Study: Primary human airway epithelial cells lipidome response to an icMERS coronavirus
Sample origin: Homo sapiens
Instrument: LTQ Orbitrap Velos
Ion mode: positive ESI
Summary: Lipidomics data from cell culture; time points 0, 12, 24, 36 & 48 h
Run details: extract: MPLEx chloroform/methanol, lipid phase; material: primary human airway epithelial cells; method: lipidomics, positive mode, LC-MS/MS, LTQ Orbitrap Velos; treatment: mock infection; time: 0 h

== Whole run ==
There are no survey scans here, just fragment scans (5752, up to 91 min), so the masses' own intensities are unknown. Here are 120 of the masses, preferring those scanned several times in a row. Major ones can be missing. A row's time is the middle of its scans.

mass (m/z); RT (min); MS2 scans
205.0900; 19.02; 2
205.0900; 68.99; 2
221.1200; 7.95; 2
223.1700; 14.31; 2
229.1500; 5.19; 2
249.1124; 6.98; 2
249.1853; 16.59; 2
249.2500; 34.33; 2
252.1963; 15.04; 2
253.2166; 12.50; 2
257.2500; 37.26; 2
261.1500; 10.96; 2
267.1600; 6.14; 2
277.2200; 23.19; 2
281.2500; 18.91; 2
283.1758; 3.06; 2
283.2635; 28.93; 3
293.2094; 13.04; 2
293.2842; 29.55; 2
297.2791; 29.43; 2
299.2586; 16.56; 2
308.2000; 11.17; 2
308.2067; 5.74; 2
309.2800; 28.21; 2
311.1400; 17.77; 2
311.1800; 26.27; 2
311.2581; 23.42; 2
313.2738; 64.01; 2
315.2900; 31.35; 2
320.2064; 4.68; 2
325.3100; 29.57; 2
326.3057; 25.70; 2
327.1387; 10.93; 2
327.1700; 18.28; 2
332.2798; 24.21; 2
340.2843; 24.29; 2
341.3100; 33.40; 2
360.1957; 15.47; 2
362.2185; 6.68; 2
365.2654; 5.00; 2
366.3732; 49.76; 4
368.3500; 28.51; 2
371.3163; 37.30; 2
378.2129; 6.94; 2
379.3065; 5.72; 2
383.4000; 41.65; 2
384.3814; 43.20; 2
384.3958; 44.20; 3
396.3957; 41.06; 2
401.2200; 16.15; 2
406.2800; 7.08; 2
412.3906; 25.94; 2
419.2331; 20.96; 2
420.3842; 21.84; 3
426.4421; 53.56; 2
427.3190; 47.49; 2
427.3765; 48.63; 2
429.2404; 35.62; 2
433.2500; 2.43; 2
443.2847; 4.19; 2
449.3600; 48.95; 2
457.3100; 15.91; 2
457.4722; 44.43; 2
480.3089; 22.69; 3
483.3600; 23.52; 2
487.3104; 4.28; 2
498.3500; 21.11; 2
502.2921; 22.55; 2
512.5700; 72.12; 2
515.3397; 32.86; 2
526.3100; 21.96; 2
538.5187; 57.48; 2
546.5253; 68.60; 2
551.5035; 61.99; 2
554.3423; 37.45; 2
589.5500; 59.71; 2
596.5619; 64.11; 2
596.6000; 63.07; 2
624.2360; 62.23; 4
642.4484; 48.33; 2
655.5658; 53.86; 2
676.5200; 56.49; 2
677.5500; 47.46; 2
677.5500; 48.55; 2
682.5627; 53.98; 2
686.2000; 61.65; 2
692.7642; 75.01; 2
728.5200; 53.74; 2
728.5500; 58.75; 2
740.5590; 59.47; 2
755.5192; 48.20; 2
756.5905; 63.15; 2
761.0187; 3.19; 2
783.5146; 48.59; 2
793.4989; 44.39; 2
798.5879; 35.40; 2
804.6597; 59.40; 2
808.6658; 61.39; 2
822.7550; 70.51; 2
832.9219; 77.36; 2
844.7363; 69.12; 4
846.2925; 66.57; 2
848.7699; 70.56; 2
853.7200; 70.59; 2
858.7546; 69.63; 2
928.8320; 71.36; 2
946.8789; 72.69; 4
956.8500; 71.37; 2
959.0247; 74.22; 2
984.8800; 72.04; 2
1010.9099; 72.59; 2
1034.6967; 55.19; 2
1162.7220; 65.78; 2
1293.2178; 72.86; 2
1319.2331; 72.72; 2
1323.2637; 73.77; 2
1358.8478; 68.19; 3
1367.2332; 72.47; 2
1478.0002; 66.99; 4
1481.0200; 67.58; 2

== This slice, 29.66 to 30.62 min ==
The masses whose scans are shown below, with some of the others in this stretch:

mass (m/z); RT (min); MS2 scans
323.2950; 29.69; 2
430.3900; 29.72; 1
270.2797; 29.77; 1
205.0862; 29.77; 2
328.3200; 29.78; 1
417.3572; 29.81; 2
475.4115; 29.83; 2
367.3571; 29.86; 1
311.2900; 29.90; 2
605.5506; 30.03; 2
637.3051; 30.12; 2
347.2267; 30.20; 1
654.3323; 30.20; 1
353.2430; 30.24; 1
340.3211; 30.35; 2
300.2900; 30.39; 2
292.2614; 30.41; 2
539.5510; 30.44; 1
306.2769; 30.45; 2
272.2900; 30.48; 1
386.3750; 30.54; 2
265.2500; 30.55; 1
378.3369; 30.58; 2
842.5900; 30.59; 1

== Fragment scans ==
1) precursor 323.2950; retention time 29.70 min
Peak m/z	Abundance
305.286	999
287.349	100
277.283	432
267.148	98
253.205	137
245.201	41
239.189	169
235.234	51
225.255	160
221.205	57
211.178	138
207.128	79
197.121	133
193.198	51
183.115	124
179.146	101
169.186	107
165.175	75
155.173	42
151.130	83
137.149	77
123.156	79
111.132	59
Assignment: Tentative composition C21H39O2+. Some main peaks are unassigned, so the spectrum may be mixed.

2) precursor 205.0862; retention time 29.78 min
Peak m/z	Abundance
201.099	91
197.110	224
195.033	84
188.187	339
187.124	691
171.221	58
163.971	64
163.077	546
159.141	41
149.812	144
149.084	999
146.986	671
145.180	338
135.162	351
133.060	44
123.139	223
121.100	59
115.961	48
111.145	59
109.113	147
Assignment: Tentative composition C12H13O3+. This scan alone may not settle the call. Some main peaks are unassigned, so the spectrum may be mixed.

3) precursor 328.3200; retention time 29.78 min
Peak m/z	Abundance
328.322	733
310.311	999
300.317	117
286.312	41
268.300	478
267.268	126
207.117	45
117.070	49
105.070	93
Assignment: Ion C20H42NO2+, likely [M+H]+ of C20H41NO2; structure open.
Ranked candidates for C20H41NO2 [M+H]+: N-[(2S,3R)-3-hydroxyoctadecan-2-yl]acetamide, CCCCCCCCCCCCCCCC(O)C(C)NC(C)=O 0.10 | N-(18-hydroxyoctadecyl)acetamide, CC(=O)NCCCCCCCCCCCCCCCCCCO 0.07 | NAE 18:0, CCCCCCCCCCCCCCCCCC(=O)NCCO 0.04 | other 0.79
Assigned peaks: 328.322 C20H42NO2+ precursor | 310.311 C20H40NO+ (H2O lost) | 286.312 C18H40NO+ (C2H2O lost) | 268.300 C18H38N+ (C2H4O2 lost) | 267.268 C18H35O+ (C2H7NO lost) | 105.070 C8H9+

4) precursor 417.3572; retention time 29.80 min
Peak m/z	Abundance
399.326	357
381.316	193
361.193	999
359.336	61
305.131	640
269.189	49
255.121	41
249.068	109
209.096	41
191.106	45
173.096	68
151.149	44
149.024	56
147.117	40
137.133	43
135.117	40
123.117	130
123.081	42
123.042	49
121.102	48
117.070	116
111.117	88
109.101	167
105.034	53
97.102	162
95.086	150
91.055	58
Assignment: Small ions: 123.117 C9H15+, 117.070 C9H9+, 111.117 C8H15+, 109.101 C8H13+, 97.102 C7H13+, 95.086 C7H11+, 91.055 C7H7+.

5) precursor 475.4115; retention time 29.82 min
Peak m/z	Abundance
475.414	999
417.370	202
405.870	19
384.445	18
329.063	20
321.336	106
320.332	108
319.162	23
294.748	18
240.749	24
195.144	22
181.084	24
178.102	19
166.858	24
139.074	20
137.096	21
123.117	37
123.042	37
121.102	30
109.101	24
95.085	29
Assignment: Small ions: 123.117 C9H15+, 121.102 C9H13+, 109.101 C8H13+, 95.085 C7H11+.

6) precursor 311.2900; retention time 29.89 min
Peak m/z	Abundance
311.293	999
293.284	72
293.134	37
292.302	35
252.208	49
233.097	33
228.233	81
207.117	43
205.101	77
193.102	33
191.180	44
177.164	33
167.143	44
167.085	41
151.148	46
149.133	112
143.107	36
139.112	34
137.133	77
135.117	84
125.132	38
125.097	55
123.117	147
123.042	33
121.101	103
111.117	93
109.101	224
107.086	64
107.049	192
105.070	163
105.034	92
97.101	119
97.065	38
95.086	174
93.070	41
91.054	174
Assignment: Small ions: 111.117 C8H15+, 109.101 C8H13+, 107.086 C8H11+, 105.070 C8H9+, 97.101 C7H13+, 97.065 C6H9O+, 95.086 C7H11+, 93.070 C7H9+, 91.054 C7H7+. Often a marker: 91.054 (benzyl or tropylium); isomers are possible.

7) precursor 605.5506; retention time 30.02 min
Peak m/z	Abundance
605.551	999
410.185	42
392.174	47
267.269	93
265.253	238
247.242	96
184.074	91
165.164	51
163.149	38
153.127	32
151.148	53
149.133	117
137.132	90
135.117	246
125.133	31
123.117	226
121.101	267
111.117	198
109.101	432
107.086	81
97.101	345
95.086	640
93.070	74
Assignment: The ion is C39H73O4+. Class: Glycerolipids.
Assigned peaks: 605.551 C39H73O4+ precursor | 267.269 C18H35O+ | 265.253 C18H33O+ | 247.242 C18H31+ | 165.164 C12H21+ | 163.149 C12H19+ | 153.127 C10H17O+ | 151.148 C11H19+ | 149.133 C11H17+ | 137.132 C10H17+ | 135.117 C10H15+ | 125.133 C9H17+ | 123.117 C9H15+ | 121.101 C9H13+ | 111.117 C8H15+ | 109.101 C8H13+ | 107.086 C8H11+ | 97.101 C7H13+ | 95.086 C7H11+ | 93.070 C7H9+

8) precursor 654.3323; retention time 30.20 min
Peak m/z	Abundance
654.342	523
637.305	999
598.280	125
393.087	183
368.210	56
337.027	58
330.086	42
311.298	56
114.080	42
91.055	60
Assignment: Ranked ion formulas (unconfirmed): C39H48ClF3NO2+, score 0.13; C38H48F3NO3P+, score 0.10. Losses from the precursor: NH3 to 637.305. Small ions: 91.055 C7H7+.

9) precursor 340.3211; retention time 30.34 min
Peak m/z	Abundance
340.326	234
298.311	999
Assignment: The ion is C21H42NO2+.
Assigned peaks: 298.311 C19H40NO+ (C2H2O lost)

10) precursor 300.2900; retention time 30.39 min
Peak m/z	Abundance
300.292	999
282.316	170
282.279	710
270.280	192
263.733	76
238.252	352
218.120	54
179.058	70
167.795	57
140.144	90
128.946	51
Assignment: Ion C18H38NO2+, likely [M+H]+ of C18H37NO2; structure open.
Assigned peaks: 300.292 C18H38NO2+ precursor | 282.279 C18H36NO+ (H2O lost) | 270.280 C17H36NO+ (CH2O lost) | 238.252 C16H32N+ (C2H6O2 lost) | 140.144 C9H18N+

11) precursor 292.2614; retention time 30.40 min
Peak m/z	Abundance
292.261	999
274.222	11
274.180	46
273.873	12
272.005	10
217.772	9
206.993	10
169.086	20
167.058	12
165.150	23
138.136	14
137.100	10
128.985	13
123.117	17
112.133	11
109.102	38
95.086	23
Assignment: No confident match or formula.

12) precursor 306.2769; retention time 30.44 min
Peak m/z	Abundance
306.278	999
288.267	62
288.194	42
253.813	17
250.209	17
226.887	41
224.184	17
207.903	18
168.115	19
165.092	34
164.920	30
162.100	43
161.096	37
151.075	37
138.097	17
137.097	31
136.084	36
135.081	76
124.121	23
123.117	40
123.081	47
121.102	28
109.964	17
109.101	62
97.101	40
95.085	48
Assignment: Losses from the precursor: H2O to 288.267. Small ions: 97.101 C7H13+, 95.085 C7H11+.

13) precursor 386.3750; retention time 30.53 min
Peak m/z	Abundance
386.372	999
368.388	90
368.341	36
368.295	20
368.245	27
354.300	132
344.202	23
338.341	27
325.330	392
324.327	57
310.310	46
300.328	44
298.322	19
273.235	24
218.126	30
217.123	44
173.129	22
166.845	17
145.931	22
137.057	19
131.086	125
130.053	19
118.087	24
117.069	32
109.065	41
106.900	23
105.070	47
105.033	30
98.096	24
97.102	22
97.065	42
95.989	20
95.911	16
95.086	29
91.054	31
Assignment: Small ions: 131.086 C10H11+, 118.087 C5H12NO2+, 105.070 C8H9+, 98.096 C6H12N+, 97.102 C7H13+, 95.086 C7H11+, 91.054 C7H7+.

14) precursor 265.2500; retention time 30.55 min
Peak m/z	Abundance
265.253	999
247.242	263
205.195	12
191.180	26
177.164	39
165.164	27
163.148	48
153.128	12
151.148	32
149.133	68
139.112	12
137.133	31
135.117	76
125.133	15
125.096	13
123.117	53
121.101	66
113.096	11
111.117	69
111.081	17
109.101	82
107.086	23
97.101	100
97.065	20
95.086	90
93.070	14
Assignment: No confident match or formula.

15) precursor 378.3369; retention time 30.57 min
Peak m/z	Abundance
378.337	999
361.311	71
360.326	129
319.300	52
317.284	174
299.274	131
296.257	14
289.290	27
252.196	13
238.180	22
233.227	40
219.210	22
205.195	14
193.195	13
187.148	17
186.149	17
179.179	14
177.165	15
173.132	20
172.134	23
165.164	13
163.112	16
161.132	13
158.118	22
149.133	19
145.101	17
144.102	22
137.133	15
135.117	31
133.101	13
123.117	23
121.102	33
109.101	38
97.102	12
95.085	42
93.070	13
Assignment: Tentatively the lipid NAE 22:3 (C24H43NO2, [M+H]+).
Assigned peaks: 378.337 C24H44NO2+ precursor | 361.311 C24H41O2+ (NH3 lost) | 360.326 C24H42NO+ (H2O lost) | 319.300 C22H39O+ (C2H5NO lost) | 317.284 C22H37O+ (C2H7NO lost) | 299.274 C22H35+ | 296.257 C18H34NO2+ (C6H10 lost) | 289.290 C21H37+ (C3H7NO2 lost) | 252.196 C15H26NO2+ | 238.180 C14H24NO2+ | 233.227 C17H29+ | 219.210 C16H27+ | 205.195 C15H25+ | 193.195 C14H25+ | 187.148 C14H19+ | 186.149 C10H20NO2+ | 179.179 C13H23+ | 177.165 C13H21+ | 173.132 C13H17+ | 172.134 C9H18NO2+ | 165.164 C12H21+ | 163.112 C11H15O+ | 161.132 C12H17+ | 158.118 C8H16NO2+ | 149.133 C11H17+ | 145.101 C11H13+ | 144.102 C7H14NO2+ | 137.133 C10H17+ | 135.117 C10H15+ | 133.101 C10H13+ | 123.117 C9H15+ | 121.102 C9H13+ | 109.101 C8H13+ | 97.102 C7H13+ | 95.085 C7H11+ | 93.070 C7H9+

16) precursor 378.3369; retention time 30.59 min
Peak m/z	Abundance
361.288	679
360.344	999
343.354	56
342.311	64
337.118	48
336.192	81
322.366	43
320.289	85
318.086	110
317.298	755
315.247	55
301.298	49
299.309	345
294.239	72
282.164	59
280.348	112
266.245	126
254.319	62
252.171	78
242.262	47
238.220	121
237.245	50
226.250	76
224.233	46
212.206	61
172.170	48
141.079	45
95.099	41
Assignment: The ion is C24H44NO2+. This scan alone may not settle the call. Some main peaks are unassigned, so the spectrum may be mixed.

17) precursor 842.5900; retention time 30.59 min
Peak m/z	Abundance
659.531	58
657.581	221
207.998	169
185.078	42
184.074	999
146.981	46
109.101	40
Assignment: Ion C46H85NO10P+, likely [M+H]+ of C46H84NO10P; structure open. Class: Glycerophospholipids.
Assigned peaks: 657.581 C43H77O4+ | 184.074 C5H15NO4P+ | 109.101 C8H13+

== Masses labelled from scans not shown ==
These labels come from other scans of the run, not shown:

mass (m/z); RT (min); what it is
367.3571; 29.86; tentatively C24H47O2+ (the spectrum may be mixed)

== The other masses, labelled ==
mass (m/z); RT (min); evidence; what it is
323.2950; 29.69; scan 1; tentatively C21H39O2+ (the spectrum may be mixed)
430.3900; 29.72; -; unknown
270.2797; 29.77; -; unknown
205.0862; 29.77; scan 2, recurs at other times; tentatively C12H13O3+ (the spectrum may be mixed) (perhaps background, or a peak's tail)
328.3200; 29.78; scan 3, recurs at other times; probably C20H41NO2 [M+H]+ (perhaps background, or a peak's tail)
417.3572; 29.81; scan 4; unknown
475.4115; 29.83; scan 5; unknown
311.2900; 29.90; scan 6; unknown
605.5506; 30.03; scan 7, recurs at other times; C39H73O4+ (perhaps background, or a peak's tail)
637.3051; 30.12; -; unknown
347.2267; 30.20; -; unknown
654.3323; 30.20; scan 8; unknown
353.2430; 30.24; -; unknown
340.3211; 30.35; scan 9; C21H42NO2+
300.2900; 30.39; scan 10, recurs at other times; probably C18H37NO2 [M+H]+ (perhaps background, or a peak's tail)
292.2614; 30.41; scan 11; unknown
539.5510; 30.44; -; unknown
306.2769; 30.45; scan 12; unknown
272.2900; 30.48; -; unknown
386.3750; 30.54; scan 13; unknown
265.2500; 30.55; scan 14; unknown
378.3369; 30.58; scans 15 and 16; tentatively NAE 22:3, C24H43NO2 [M+H]+
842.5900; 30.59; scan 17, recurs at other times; probably C46H84NO10P [M+H]+ (perhaps background, or a peak's tail)